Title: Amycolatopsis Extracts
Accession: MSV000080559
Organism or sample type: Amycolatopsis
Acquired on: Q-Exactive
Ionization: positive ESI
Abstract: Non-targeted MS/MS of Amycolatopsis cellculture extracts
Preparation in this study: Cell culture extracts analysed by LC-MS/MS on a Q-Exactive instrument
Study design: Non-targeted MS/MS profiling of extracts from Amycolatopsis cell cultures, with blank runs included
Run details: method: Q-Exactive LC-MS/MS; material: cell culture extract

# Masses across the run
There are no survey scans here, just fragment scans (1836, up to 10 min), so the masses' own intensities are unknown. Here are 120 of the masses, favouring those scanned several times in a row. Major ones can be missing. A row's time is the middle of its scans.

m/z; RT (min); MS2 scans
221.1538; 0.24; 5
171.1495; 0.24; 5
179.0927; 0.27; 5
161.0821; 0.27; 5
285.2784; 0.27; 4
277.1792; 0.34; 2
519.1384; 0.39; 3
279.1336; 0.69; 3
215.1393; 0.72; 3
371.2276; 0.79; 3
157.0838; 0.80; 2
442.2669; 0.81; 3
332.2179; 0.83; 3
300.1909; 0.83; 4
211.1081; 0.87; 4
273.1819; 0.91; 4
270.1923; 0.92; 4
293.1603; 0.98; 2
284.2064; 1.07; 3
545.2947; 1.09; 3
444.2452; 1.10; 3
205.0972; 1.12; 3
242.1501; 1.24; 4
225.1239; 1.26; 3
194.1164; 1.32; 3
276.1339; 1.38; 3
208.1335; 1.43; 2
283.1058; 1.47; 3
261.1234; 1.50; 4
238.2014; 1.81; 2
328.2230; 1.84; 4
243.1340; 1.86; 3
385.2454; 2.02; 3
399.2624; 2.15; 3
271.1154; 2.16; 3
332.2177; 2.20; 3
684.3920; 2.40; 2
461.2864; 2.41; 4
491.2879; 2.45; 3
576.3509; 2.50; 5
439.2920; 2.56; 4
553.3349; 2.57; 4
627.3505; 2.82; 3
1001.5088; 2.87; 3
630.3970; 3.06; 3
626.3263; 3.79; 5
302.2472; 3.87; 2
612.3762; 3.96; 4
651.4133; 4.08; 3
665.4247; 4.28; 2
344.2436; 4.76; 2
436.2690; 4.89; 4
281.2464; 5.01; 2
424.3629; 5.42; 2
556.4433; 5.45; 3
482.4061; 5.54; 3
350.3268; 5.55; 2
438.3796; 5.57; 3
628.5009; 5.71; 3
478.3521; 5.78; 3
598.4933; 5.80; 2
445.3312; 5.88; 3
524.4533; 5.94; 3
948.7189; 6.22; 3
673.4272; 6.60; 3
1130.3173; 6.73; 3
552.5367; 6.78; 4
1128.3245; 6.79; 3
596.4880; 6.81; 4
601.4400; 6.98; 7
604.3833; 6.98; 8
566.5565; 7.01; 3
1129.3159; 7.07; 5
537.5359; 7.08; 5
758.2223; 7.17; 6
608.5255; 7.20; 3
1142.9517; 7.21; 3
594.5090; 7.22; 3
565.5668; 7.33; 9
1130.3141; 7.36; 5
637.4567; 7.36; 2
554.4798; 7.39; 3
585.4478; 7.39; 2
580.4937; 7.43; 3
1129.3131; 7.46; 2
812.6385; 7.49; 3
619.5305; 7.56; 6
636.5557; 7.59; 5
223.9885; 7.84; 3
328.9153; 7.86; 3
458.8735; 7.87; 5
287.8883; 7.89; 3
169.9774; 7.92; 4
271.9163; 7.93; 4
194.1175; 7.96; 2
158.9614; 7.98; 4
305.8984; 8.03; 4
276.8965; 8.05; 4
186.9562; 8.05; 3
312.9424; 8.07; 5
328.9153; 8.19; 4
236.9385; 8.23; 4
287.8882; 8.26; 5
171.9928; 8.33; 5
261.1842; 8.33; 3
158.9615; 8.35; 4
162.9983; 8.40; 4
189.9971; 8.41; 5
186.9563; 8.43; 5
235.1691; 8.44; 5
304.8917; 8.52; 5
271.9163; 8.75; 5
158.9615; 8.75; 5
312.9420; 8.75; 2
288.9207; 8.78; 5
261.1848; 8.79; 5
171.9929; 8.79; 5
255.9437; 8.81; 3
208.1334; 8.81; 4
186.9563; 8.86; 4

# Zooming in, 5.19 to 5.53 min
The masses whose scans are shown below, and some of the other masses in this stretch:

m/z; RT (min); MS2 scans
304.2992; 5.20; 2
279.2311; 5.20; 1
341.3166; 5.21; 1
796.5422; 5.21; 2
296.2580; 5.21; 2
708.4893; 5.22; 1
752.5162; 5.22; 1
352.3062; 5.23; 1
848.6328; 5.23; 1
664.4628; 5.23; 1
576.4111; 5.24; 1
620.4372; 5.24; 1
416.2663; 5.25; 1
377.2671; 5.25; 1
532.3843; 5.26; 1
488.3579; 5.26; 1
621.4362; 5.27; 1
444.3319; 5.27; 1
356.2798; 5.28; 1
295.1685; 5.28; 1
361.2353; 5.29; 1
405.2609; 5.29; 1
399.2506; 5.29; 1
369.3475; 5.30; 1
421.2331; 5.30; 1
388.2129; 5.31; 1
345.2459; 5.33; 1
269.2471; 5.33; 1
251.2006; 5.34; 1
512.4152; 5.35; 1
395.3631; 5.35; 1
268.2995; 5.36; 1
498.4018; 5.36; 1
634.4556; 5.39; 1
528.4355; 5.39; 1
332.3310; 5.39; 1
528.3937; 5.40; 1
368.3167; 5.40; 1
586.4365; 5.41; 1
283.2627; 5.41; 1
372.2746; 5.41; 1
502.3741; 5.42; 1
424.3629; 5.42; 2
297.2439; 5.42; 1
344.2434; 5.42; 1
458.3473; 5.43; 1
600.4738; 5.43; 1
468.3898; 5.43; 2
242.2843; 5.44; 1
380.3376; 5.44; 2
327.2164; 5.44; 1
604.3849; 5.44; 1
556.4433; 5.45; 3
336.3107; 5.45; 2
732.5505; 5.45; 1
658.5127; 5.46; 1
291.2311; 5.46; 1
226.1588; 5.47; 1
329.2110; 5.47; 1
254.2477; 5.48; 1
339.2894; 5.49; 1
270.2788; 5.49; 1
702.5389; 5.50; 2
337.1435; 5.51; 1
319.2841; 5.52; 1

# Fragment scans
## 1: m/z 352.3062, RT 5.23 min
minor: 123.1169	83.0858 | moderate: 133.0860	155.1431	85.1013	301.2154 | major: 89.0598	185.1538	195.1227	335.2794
Likely formula C18H38O5 ([M+NH4]+, ion C18H42NO5+). Class: Organooxygen compounds.
Chance of each structure for C18H38O5 [M+NH4]+:
  2-[2-[2-(2-decoxyethoxy)ethoxy]ethoxy]ethanol, CCCCCCCCCCOCCOCCOCCOCCO 0.37
  2-[2-[2-[2-(8-methylnonoxy)ethoxy]ethoxy]ethoxy]ethanol, CC(C)CCCCCCCOCCOCCOCCOCCO 0.05
  none of these 0.58
Assigned peaks:
  83.0858 = C6H11+
  85.1013 = C6H13+
  123.1169 = C9H15+
  155.1431 = C10H19O+
  185.1538 = C11H21O2+
  195.1227 = C8H19O5+
  335.2794 = C18H39O5+ loss of NH3

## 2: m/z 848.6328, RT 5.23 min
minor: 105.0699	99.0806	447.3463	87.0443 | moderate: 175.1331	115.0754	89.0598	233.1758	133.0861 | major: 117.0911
[M+NH4]+ of C42H86O15, probably CC(O)COC(C)COC(C)COC(C)COC(C)COC(C)COC(C)COC(C)COC(C)COC(C)COC(C)COC(C)COC(C)COC(C)CO. Class: Organooxygen compounds.
Chance of each structure for C42H86O15 [M+NH4]+:
  CC(O)COC(C)COC(C)COC(C)COC(C)COC(C)COC(C)COC(C)COC(C)COC(C)COC(C)COC(C)COC(C)COC(C)CO 0.72
  OCCCOCCCOCCCOCCCOCCCOCCCOCCCOCCCOCCCOCCCOCCCOCCCOCCCOCCCO 0.05
  none of these 0.23
Assigned peaks:
  87.0443 = C4H7O2+
  89.0598 = C4H9O2+ (*COC(C)CO)
  99.0806 = C6H11O+
  105.0699 = C8H9+
  115.0754 = C6H11O2+
  117.0911 = C6H13O2+
  133.0861 = C6H13O3+
  175.1331 = C9H19O3+
  233.1758 = C12H25O4+
  447.3463 = C28H47O4+

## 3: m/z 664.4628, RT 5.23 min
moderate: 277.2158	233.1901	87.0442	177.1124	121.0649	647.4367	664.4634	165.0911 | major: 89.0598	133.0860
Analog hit: Nonoxynol-9 | CCCCCCCCCc1ccc(OCCOCCOCCOCCOCCOCCOCCOCCOCCO)cc1 | [M+NH4]+ | delta +30.0106 | +CH2O. Formula C34H62O11, [M+NH4]+. The link is tentative.
Assigned peaks:
  87.0442 = C4H7O2+
  89.0598 = C4H9O2+
  121.0649 = C8H9O+
  133.0860 = C6H13O3+
  165.0911 = C10H13O2+
  177.1124 = C8H17O4+
  277.2158 = C18H29O2+
  647.4367 = C34H63O11+ loss of NH3
  664.4634 = precursor

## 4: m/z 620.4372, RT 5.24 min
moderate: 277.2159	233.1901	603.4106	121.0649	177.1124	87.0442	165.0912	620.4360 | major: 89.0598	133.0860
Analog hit: Nonoxynol-9 | CCCCCCCCCc1ccc(OCCOCCOCCOCCOCCOCCOCCOCCOCCO)cc1 | [M+NH4]+ | delta -14.0157 | -CH2. Formula C32H58O10, [M+NH4]+. Reads as one CH2 fewer (demethylated form or lower homolog). Treat the relationship as a lead only.
Assigned peaks:
  87.0442 = C4H7O2+
  89.0598 = C4H9O2+
  121.0649 = C8H9O+
  133.0860 = C6H13O3+
  165.0912 = C10H13O2+
  177.1124 = C8H17O4+
  233.1901 = C16H25O+
  277.2159 = C18H29O2+
  603.4106 = C32H59O10+ loss of NH3
  620.4360 = precursor

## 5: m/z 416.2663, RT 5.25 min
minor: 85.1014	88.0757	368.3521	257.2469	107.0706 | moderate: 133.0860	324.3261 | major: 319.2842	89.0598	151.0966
Tentatively 2-[2-(2-dodecoxyethoxy)ethoxy]ethyl hydrogen sulfate, CCCCCCCCCCCCOCCOCCOCCOS(=O)(=O)O or a related isomer (C18H38O7S, [M+NH4]+). Class: Organic sulfuric acids and derivatives.
Assigned peaks:
  85.1014 = C6H13+
  89.0598 = C4H9O2+
  107.0706 = C4H11O3+
  133.0860 = C6H13O3+
  151.0966 = C6H15O4+
  257.2469 = C16H33O2+
  319.2842 = C18H39O4+ loss of H3NO3S

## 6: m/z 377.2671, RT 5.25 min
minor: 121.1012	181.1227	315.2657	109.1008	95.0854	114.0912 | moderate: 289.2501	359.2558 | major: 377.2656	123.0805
Likely formula C21H38O4 ([M+Na]+, ion C21H38NaO4+).
Assigned peaks:
  95.0854 = C7H11+
  109.1008 = C8H13+
  121.1012 = C9H13+
  123.0805 = C8H11O+
  181.1227 = C11H17O2+
  289.2501 = C18H34NaO+ loss of C3H4O3
  315.2657 = C20H36NaO+ loss of CH2O3
  359.2558 = C21H36NaO3+ loss of H2O
  377.2656 = precursor

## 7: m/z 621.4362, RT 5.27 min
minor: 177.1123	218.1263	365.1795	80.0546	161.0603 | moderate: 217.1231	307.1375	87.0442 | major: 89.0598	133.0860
Tentative composition C36H61O8+.
Assigned peaks:
  87.0442 = C4H7O2+
  161.0603 = C10H9O2+
  217.1231 = C14H17O2+
  307.1375 = C13H23O8+

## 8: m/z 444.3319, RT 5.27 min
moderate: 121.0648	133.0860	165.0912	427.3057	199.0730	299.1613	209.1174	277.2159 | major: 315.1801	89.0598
Tentatively CC(C)(C)CC(C)(C)c1ccc(OCCOCCOCCOCCOCCO)cc1 or a related isomer (C24H42O6, [M+NH4]+).
Chance of each structure for C24H42O6 [M+NH4]+:
  CC(C)(C)CC(C)(C)c1ccc(OCCOCCOCCOCCOCCO)cc1 0.35
  none of these 0.65
Assigned peaks:
  121.0648 = C8H9O+
  165.0912 = C10H13O2+
  209.1174 = C12H17O3+
  315.1801 = C16H27O6+
  427.3057 = C24H43O6+ loss of NH3

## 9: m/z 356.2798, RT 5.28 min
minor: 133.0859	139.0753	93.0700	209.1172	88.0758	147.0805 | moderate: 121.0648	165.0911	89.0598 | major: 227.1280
Composition C20H38NO4+; not identified further. Class: Benzene and substituted derivatives.
Assigned peaks:
  93.0700 = C7H9+
  121.0648 = C8H9O+
  139.0753 = C8H11O2+
  165.0911 = C10H13O2+
  227.1280 = C12H19O4+

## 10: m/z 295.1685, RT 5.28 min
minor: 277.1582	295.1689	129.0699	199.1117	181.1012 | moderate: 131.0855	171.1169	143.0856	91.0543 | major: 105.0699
Likely formula C20H22O2 ([M+H]+, ion C20H23O2+).
Assigned peaks:
  91.0543 = C7H7+
  105.0699 = C8H9+
  129.0699 = C10H9+
  131.0855 = C10H11+
  143.0856 = C11H11+
  171.1169 = C13H15+
  181.1012 = C14H13+
  199.1117 = C14H15O+ loss of C6H8O
  277.1582 = C20H21O+ loss of H2O
  295.1689 = precursor

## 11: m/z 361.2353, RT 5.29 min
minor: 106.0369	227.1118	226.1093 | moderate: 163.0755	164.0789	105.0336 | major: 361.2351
Tentative composition C20H34NaO4+.
Assigned peaks:
  105.0336 = C7H5O+
  163.0755 = C10H11O2+
  361.2351 = precursor

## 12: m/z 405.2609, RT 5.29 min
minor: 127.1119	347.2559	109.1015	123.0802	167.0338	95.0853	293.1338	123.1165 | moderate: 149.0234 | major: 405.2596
Tentatively Triton X-45(n=4), CC(C)(C)CC(C)(C)c1ccc(OCCOCCOCCOCCO)cc1 (C22H38O5, [M+Na]+). This ion alone may not settle the call.
Assigned peaks:
  95.0853 = C7H11+
  109.1015 = C8H13+
  123.0802 = C8H11O+
  123.1165 = C9H15+
  127.1119 = C8H15O+
  149.0234 = C8H5O3+
  167.0338 = C8H7O4+
  347.2559 = C20H36NaO3+ loss of C2H2O2
  405.2596 = precursor

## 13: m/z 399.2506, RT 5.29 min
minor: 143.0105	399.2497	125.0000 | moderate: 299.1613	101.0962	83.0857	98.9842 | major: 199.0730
Comes out with scan 6, and together they fit one molecule, C21H38O4, as [M+Na]+ there and [M+2Na-H]+ here. From this scan alone: C18H39O7P, seen as [M+H]+. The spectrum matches Tri(butoxyethyl)phosphate, CCCCOCCOP(=O)(OCCOCCCC)OCCOCCCC (MSI level 2). Regioisomers cannot be ruled out by MS2. Belongs to Organic phosphoric acids and derivatives.
Assigned peaks:
  83.0857 = C6H11+
  98.9842 = H4O4P+
  101.0962 = C6H13O+ (*CCOCCCC)
  125.0000 = C2H6O4P+
  143.0105 = C2H8O5P+
  199.0730 = C6H16O5P+
  299.1613 = C12H28O6P+ (*OP(=O)(OCCOCCCC)OCCOCCCC)
  399.2497 = precursor

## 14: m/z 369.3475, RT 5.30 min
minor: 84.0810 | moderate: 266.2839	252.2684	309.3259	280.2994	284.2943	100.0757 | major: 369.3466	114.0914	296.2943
Composition C22H45N2O2+; not identified further.
Assigned peaks:
  84.0810 = C5H10N+
  100.0757 = C5H10NO+
  114.0914 = C6H12NO+
  252.2684 = C17H34N+
  266.2839 = C18H36N+
  280.2994 = C19H38N+ loss of C3H7NO2
  284.2943 = C18H38NO+ loss of C4H7NO
  296.2943 = C19H38NO+ loss of C3H7NO
  309.3259 = C20H41N2+ loss of C2H4O2
  369.3466 = precursor

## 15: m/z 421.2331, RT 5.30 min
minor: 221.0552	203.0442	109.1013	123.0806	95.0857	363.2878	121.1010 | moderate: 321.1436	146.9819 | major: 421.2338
Appears at about the same time as scan 13, and together they fit one molecule, C18H39O7P, as [M+H]+ there and [M+Na]+ here. So this ion is probably C18H39NaO7P+.
Chance of each structure for C18H39O7P [M+Na]+:
  Tri(butoxyethyl)phosphate, CCCCOCCOP(=O)(OCCOCCCC)OCCOCCCC 0.16
  none of these 0.84
Assigned peaks:
  95.0857 = C7H11+
  109.1013 = C8H13+
  121.1010 = C9H13+
  123.0806 = C8H11O+
  146.9819 = C2H5NaO4P+
  203.0442 = C6H13NaO4P+
  221.0552 = C6H15NaO5P+
  321.1436 = C12H27NaO6P+
  421.2338 = precursor

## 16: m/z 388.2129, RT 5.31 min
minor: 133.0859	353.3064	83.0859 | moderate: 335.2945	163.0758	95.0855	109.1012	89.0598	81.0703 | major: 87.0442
Small ions: 133.0859 C6H13O3+, 109.1012 C8H13+, 95.0855 C7H11+, 89.0598 C4H9O2+, 87.0442 C4H7O2+, 83.0859 C6H11+, 81.0703 C6H9+.

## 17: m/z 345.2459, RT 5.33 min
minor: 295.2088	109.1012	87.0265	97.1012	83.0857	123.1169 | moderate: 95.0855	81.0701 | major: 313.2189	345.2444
Losses from the precursor: CH4O to 313.2189. Tentative formulas, best first: C19H37O3S+ 0.63. If C19H37O3S+: assigned ions: 313.2189 C18H33O2S+, 295.2088 C18H31OS+, 123.1169 C9H15+, 109.1012 C8H13+, 97.1012 C7H13+, 95.0855 C7H11+, 87.0265 C4H7S+, 83.0857 C6H11+, 81.0701 C6H9+.

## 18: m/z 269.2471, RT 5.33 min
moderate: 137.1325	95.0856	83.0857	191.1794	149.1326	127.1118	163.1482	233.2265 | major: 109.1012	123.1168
Likely formula C17H32O2 ([M+H]+, ion C17H33O2+).
Assigned peaks:
  83.0857 = C6H11+
  95.0856 = C7H11+
  109.1012 = C8H13+
  123.1168 = C9H15+
  127.1118 = C8H15O+
  137.1325 = C10H17+
  191.1794 = C14H23+
  233.2265 = C17H29+ loss of 2 H2O

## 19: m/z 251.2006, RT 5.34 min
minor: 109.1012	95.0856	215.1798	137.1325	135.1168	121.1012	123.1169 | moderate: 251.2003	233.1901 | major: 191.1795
Putatively Sclareolide (C16H26O2, [M+H]+): CC1(C)CCCC2(C)C1CCC1(C)OC(=O)CC12.
Assigned peaks:
  95.0856 = C7H11+
  109.1012 = C8H13+
  121.1012 = C9H13+
  123.1169 = C9H15+
  135.1168 = C10H15+
  137.1325 = C10H17+
  191.1795 = C14H23+ loss of C2H4O2
  215.1798 = C16H23+ loss of 2 H2O
  233.1901 = C16H25O+ loss of H2O
  251.2003 = precursor

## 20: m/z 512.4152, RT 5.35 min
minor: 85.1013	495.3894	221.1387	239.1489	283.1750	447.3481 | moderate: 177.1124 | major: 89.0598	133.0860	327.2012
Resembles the [M+NH4]+ spectrum of Polidocanol (CCCCCCCCCCCCOCCOCCOCCOCCOCCOCCOCCOCCOCCO, m/z 600.4681); the precursor differs by -C4H8O2. Likely C26H54O8, observed as [M+NH4]+. The formula is firmer than the structure.
Assigned peaks:
  85.1013 = C6H13+
  89.0598 = C4H9O2+
  133.0860 = C6H13O3+
  177.1124 = C8H17O4+
  221.1387 = C10H21O5+
  239.1489 = C10H23O6+
  283.1750 = C12H27O7+
  327.2012 = C14H31O8+
  495.3894 = C26H55O8+ loss of NH3

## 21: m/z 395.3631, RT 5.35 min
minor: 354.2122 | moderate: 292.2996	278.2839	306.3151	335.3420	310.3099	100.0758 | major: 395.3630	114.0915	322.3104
Composition C24H47N2O2+; not identified further.
Assigned peaks:
  100.0758 = C5H10NO+
  114.0915 = C6H12NO+
  278.2839 = C19H36N+
  292.2996 = C20H38N+
  306.3151 = C21H40N+ loss of C3H7NO2
  310.3099 = C20H40NO+ loss of C4H7NO
  322.3104 = C21H40NO+ loss of C3H7NO
  335.3420 = C22H43N2+ loss of C2H4O2
  395.3630 = precursor

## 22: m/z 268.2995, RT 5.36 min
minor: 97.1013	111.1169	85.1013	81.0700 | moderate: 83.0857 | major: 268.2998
Composition C18H38N+; not identified further.
Assigned peaks:
  81.0700 = C6H9+
  83.0857 = C6H11+
  85.1013 = C6H13+
  97.1013 = C7H13+
  111.1169 = C8H15+
  268.2998 = precursor

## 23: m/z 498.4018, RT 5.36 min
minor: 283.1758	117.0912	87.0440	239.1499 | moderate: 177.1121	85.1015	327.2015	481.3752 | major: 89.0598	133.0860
Tentatively CCCCCCCCCCCOCCOCCOCCOCCOCCOCCOCCO or a related isomer (C25H52O8, [M+NH4]+). Class: Organooxygen compounds.
Assigned peaks:
  85.1015 = C6H13+
  87.0440 = C4H7O2+
  89.0598 = C4H9O2+
  117.0912 = C6H13O2+
  133.0860 = C6H13O3+
  177.1121 = C8H17O4+
  239.1499 = C10H23O6+
  283.1758 = C12H27O7+
  327.2015 = C14H31O8+
  481.3752 = C25H53O8+ loss of NH3

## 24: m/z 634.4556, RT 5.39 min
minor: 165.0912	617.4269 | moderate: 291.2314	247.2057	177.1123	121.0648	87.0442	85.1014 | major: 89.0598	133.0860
Level 2: Nonoxynol-9 | C33H60O10 | [M+NH4]+ | CCCCCCCCCc1ccc(OCCOCCOCCOCCOCCOCCOCCOCCOCCO)cc1 Stereochemistry is not determined. (Benzenoids / Phenol ethers).
Assigned peaks:
  85.1014 = C6H13+ (*CCCCCC)
  87.0442 = C4H7O2+
  89.0598 = C4H9O2+ (*CCOCCO)
  121.0648 = C8H9O+
  133.0860 = C6H13O3+ (*CCOCCOCCO)
  165.0912 = C10H13O2+
  177.1123 = C8H17O4+ (*CCOCCOCCOCCO)
  247.2057 = C17H27O+ (*CCOc1ccc(CCCCCCCCC)cc1)
  291.2314 = C19H31O2+ (*CCOCCOc1ccc(CCCCCCCCC)cc1)
  617.4269 = C33H61O10+ loss of NH3

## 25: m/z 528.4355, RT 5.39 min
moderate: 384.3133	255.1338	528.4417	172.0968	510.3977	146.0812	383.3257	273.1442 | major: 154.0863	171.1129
Small ions: 171.1129 C8H15N2O2+, 154.0863 C8H12NO2+, 146.0812 C6H12NO3+.

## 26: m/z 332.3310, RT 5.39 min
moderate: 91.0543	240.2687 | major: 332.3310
[M]+ of C23H42N: Benzyl-dimethyl-tetradecylammonium, CCCCCCCCCCCCCC[N+](C)(C)Cc1ccccc1, or an isomer much like it. Class: Benzene and substituted derivatives.
Assigned peaks:
  91.0543 = C7H7+
  240.2687 = C16H34N+ loss of C7H8
  332.3310 = precursor

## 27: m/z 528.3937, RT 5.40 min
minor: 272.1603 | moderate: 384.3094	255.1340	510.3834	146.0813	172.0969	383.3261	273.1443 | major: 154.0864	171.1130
Losses from the precursor: H2O to 510.3834. Small ions: 172.0969 C8H14NO3+, 171.1130 C8H15N2O2+, 154.0864 C8H12NO2+, 146.0813 C6H12NO3+.

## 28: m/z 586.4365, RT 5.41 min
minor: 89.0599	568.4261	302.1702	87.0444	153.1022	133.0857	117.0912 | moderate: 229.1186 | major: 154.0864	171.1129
Losses from the precursor: H2O to 568.4261. Small ions: 171.1129 C8H15N2O2+, 154.0864 C8H12NO2+, 117.0912 C6H13O2+, 89.0599 C4H9O2+, 87.0444 C4H7O2+.

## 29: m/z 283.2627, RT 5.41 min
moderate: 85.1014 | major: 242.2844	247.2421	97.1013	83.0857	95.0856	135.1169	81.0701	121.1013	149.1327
Composition C18H35O2+; not identified further.
Assigned peaks:
  81.0701 = C6H9+
  83.0857 = C6H11+
  85.1014 = C6H13+
  95.0856 = C7H11+
  97.1013 = C7H13+
  121.1013 = C9H13+
  135.1169 = C10H15+
  149.1327 = C11H17+
  247.2421 = C18H31+ loss of 2 H2O

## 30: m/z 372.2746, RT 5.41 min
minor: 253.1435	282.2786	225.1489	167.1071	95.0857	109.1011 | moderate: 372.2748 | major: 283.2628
Tentative composition C20H38NO5+.
Assigned peaks:
  225.1489 = C13H21O3+
  282.2786 = C18H36NO+ loss of C2H2O4
  283.2628 = C18H35O2+ loss of C2H3NO3
  372.2748 = precursor

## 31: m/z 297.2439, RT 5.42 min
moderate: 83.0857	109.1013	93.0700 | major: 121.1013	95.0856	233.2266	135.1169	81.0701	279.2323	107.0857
Composition C18H33O3+; not identified further.
Assigned peaks:
  81.0701 = C6H9+
  83.0857 = C6H11+
  93.0700 = C7H9+
  95.0856 = C7H11+
  107.0857 = C8H11+
  109.1013 = C8H13+
  121.1013 = C9H13+
  135.1169 = C10H15+
  233.2266 = C17H29+ loss of CH2O2 + H2O
  279.2323 = C18H31O2+ loss of H2O

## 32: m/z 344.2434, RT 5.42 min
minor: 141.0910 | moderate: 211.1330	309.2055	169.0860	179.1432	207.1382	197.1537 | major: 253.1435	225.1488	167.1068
Likely formula C18H30O5 ([M+NH4]+, ion C18H34NO5+).
Assigned peaks:
  141.0910 = C8H13O2+
  167.1068 = C10H15O2+
  169.0860 = C9H13O3+
  179.1432 = C12H19O+
  197.1537 = C12H21O2+
  211.1330 = C12H19O3+
  225.1488 = C13H21O3+
  309.2055 = C18H29O4+ loss of H2O + NH3

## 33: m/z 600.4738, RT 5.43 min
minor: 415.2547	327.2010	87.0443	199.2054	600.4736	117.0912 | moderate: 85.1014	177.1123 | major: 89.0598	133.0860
Small ions: 133.0860 C6H13O3+, 117.0912 C6H13O2+, 89.0598 C4H9O2+, 87.0443 C4H7O2+, 85.1014 C6H13+.

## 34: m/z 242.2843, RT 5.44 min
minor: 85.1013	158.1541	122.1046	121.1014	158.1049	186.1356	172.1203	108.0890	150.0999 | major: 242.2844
Composition C16H36N+; not identified further.

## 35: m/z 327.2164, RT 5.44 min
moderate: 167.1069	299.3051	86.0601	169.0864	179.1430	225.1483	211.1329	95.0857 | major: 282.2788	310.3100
Comes out with scan 32, and together they fit one molecule, C18H30O5, as [M+NH4]+ there and [M+H]+ here. So this ion is probably C18H31O5+.
Assigned peaks:
  95.0857 = C7H11+
  167.1069 = C10H15O2+
  169.0864 = C9H13O3+
  179.1430 = C12H19O+
  211.1329 = C12H19O3+
  225.1483 = C13H21O3+

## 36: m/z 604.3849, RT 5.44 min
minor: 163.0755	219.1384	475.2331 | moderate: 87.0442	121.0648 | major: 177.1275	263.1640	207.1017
[M+NH4]+ of C34H50O8, probably Cc1cc(CCC(=O)OCCOCCOCCOC(=O)CCc2cc(C)c(O)c(C(C)(C)C)c2)cc(C(C)(C)C)c1O.
Chance of each structure for C34H50O8 [M+NH4]+:
  Cc1cc(CCC(=O)OCCOCCOCCOC(=O)CCc2cc(C)c(O)c(C(C)(C)C)c2)cc(C(C)(C)C)c1O 0.85
  none of these 0.15
Assigned peaks:
  87.0442 = C4H7O2+
  121.0648 = C8H9O+
  163.0755 = C10H11O2+
  177.1275 = C12H17O+ (*Cc1cc(C)c(O)c(C(C)(C)C)c1)
  207.1017 = C12H15O3+
  219.1384 = C14H19O2+ (*C(=O)CCc1cc(C)c(O)c(C(C)(C)C)c1)
  263.1640 = C16H23O3+ (*CCOC(=O)CCc1cc(C)c(O)c(C(C)(C)C)c1)

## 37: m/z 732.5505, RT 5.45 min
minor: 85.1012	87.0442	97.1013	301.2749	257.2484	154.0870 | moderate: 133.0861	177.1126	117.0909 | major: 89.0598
Tentatively CCCCCCCCCCCCOCCOCCOCCOCCOCCOCCOCCOCCOCCOCCOCCOCCO or a related isomer (C36H74O13, [M+NH4]+). Class: Organooxygen compounds.
Assigned peaks:
  85.1012 = C6H13+
  87.0442 = C4H7O2+
  89.0598 = C4H9O2+
  97.1013 = C7H13+
  117.0909 = C6H13O2+
  133.0861 = C6H13O3+
  154.0870 = C8H12NO2+
  177.1126 = C8H17O4+
  257.2484 = C16H33O2+
  301.2749 = C18H37O3+

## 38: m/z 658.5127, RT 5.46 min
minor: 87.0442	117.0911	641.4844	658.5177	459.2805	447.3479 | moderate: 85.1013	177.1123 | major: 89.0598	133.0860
Tentatively C13-Alcohol-10-ethoxylate, CCCCCCCCCCCCCOCCOCCOCCOCCOCCOCCOCCOCCOCCOCCO or a related isomer (C33H68O11, [M+NH4]+). Class: Organooxygen compounds.
Chance of each structure for C33H68O11 [M+NH4]+:
  C13-Alcohol-10-ethoxylate, CCCCCCCCCCCCCOCCOCCOCCOCCOCCOCCOCCOCCOCCOCCO 0.41
  CC(C)CCCCCCCCCCOCCOCCOCCOCCOCCOCCOCCOCCOCCOCCO 0.05
  none of these 0.54
Assigned peaks:
  85.1013 = C6H13+
  87.0442 = C4H7O2+
  89.0598 = C4H9O2+
  117.0911 = C6H13O2+
  133.0860 = C6H13O3+
  177.1123 = C8H17O4+
  459.2805 = C20H43O11+
  641.4844 = C33H69O11+ loss of NH3
  658.5177 = precursor

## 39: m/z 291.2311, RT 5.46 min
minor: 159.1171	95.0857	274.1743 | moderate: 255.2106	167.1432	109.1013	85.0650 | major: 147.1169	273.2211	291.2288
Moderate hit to Androsterone, CC12CCC3C(CCC4CC(O)CCC43C)C1CCC2=O; C19H30O2 as [M+H]+. The formula is firmer than the structure. The spectrum does not separate it from Dihydrotestosterone (CC12CCC3C(CCC4CC(=O)CCC43C)C1CCC2O). Belongs to Steroids and steroid derivatives.
Assigned peaks:
  95.0857 = C7H11+
  109.1013 = C8H13+
  147.1169 = C11H15+
  159.1171 = C12H15+
  255.2106 = C19H27+ loss of 2 H2O
  273.2211 = C19H29O+ loss of H2O
  291.2288 = precursor

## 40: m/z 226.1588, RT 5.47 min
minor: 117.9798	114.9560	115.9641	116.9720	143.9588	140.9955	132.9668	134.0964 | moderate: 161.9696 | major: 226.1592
Likely inorganic or metal-containing ion.

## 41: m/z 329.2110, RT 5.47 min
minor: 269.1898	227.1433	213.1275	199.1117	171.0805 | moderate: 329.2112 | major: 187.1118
Composition C21H29O3+; not identified further. Class: Prenol lipids.
Assigned peaks:
  171.0805 = C12H11O+
  187.1118 = C13H15O+
  199.1117 = C14H15O+
  213.1275 = C15H17O+
  227.1433 = C16H19O+
  269.1898 = C19H25O+ loss of C2H4O2
  329.2112 = precursor

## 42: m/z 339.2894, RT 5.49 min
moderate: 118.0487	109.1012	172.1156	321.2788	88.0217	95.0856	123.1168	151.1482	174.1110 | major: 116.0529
Tentative composition C21H39O3+. Much of the strong signal is not assigned to this ion.

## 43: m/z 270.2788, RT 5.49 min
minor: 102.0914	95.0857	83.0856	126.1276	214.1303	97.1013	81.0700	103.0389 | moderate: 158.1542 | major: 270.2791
Likely formula C17H35NO ([M+H]+, ion C17H36NO+).
Assigned peaks:
  81.0700 = C6H9+
  83.0856 = C6H11+
  95.0857 = C7H11+
  97.1013 = C7H13+
  102.0914 = C5H12NO+
  126.1276 = C8H16N+
  158.1542 = C9H20NO+
  270.2791 = precursor

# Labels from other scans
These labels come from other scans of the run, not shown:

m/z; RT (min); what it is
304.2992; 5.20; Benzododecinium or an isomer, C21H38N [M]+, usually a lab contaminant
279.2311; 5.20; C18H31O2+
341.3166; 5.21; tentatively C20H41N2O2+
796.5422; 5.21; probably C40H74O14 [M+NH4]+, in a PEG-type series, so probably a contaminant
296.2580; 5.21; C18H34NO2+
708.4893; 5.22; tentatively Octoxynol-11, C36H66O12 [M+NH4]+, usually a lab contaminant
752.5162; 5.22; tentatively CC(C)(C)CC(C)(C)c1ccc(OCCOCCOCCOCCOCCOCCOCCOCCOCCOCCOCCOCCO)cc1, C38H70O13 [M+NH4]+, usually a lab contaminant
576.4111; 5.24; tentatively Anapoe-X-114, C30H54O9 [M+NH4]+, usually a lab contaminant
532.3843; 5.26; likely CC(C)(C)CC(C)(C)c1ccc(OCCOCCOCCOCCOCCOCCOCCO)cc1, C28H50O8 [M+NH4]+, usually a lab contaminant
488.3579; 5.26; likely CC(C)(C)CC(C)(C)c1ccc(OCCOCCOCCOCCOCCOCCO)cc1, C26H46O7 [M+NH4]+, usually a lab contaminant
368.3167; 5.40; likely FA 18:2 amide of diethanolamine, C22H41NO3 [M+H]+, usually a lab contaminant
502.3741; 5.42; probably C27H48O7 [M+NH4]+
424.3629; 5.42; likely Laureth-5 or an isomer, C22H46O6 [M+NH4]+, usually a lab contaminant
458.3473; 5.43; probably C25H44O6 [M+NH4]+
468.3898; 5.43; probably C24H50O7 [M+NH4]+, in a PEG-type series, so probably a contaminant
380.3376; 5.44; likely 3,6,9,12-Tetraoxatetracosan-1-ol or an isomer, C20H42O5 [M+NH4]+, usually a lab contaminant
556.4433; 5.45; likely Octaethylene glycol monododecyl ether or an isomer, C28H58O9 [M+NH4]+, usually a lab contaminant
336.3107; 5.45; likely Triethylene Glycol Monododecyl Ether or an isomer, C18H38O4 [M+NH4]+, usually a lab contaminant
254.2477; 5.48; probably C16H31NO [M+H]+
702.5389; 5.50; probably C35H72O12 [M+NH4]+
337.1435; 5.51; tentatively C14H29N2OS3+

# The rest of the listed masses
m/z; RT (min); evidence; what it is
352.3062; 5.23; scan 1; probably C18H38O5 [M+NH4]+
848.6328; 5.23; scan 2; likely CC(O)COC(C)COC(C)COC(C)COC(C)COC(C)COC(C)COC(C)COC(C)COC(C)COC(C)COC(C)COC(C)COC(C)CO, C42H86O15 [M+NH4]+, usually a lab contaminant
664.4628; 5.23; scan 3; probably C34H62O11 [M+NH4]+, in a PEG-type series, so probably a contaminant
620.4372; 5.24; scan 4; probably C32H58O10 [M+NH4]+, in a PEG-type series, so probably a contaminant
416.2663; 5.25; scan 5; tentatively 2-[2-(2-dodecoxyethoxy)ethoxy]ethyl hydrogen sulfate or an isomer, C18H38O7S [M+NH4]+, usually a lab contaminant
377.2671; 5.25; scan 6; probably C21H38O4 [M+Na]+
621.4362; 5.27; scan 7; tentatively C36H61O8+
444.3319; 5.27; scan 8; tentatively CC(C)(C)CC(C)(C)c1ccc(OCCOCCOCCOCCOCCO)cc1 or an isomer, C24H42O6 [M+NH4]+, usually a lab contaminant
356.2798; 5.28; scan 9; C20H38NO4+
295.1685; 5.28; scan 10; probably C20H22O2 [M+H]+
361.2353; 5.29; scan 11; tentatively C20H34NaO4+
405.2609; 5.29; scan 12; tentatively Triton X-45(n=4), C22H38O5 [M+Na]+, usually a lab contaminant
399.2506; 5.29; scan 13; putatively Tri(butoxyethyl)phosphate, C18H39O7P [M+H]+, usually a lab contaminant
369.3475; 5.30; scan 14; C22H45N2O2+
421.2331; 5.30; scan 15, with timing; probably [M+Na]+ of the molecule that gives 399.2506 (putatively Tri(butoxyethyl)phosphate), usually a lab contaminant
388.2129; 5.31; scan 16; not assigned
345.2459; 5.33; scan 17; not assigned
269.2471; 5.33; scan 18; probably C17H32O2 [M+H]+
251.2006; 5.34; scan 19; putatively Sclareolide, C16H26O2 [M+H]+
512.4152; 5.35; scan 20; probably C26H54O8 [M+NH4]+, in a PEG-type series, so probably a contaminant
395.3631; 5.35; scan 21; C24H47N2O2+
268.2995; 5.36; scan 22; C18H38N+
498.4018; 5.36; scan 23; tentatively CCCCCCCCCCCOCCOCCOCCOCCOCCOCCOCCO or an isomer, C25H52O8 [M+NH4]+, usually a lab contaminant
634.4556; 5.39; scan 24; putatively Nonoxynol-9, C33H60O10 [M+NH4]+, usually a lab contaminant
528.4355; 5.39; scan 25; not assigned
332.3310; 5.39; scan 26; Benzyl-dimethyl-tetradecylammonium or an isomer, C23H42N [M]+, usually a lab contaminant
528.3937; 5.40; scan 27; not assigned
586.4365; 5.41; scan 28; not assigned
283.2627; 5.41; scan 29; C18H35O2+
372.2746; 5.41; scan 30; tentatively C20H38NO5+
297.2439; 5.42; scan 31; C18H33O3+
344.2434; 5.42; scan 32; probably C18H30O5 [M+NH4]+
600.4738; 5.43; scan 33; not assigned
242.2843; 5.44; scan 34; probably C16H36N+
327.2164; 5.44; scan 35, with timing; probably [M+H]+ of the molecule that gives 344.2434 (C18H30O5)
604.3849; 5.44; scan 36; likely Cc1cc(CCC(=O)OCCOCCOCCOC(=O)CCc2cc(C)c(O)c(C(C)(C)C)c2)cc(C(C)(C)C)c1O, C34H50O8 [M+NH4]+, usually a lab contaminant
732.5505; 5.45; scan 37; tentatively CCCCCCCCCCCCOCCOCCOCCOCCOCCOCCOCCOCCOCCOCCOCCOCCO or an isomer, C36H74O13 [M+NH4]+, usually a lab contaminant
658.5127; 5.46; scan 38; tentatively C13-Alcohol-10-ethoxylate or an isomer, C33H68O11 [M+NH4]+, usually a lab contaminant
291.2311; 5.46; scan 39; tentatively Androsterone or an isomer, C19H30O2 [M+H]+
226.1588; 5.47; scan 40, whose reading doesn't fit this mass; not assigned
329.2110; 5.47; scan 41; C21H29O3+
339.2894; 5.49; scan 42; tentatively C21H39O3+ (the spectrum may be mixed)
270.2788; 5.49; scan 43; probably C17H35NO [M+H]+
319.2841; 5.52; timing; probably [M+H]+ of the molecule that gives 336.3107 (likely Triethylene Glycol Monododecyl Ether or an isomer), usually a lab contaminant

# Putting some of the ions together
- At 5.29 min, 2 masses probably come from one molecule, putatively Tri(butoxyethyl)phosphate (C18H39O7P), usually a lab contaminant: 399.2506 [M+H]+ and 421.2331 [M+Na]+.
- At 5.42 min, 2 masses probably come from one molecule, C18H30O5: 344.2434 [M+NH4]+ and 327.2164 [M+H]+.
- At 5.45 min, 2 masses probably come from one molecule, likely Triethylene Glycol Monododecyl Ether or an isomer (C18H38O4), usually a lab contaminant: 336.3107 [M+NH4]+ and 319.2841 [M+H]+.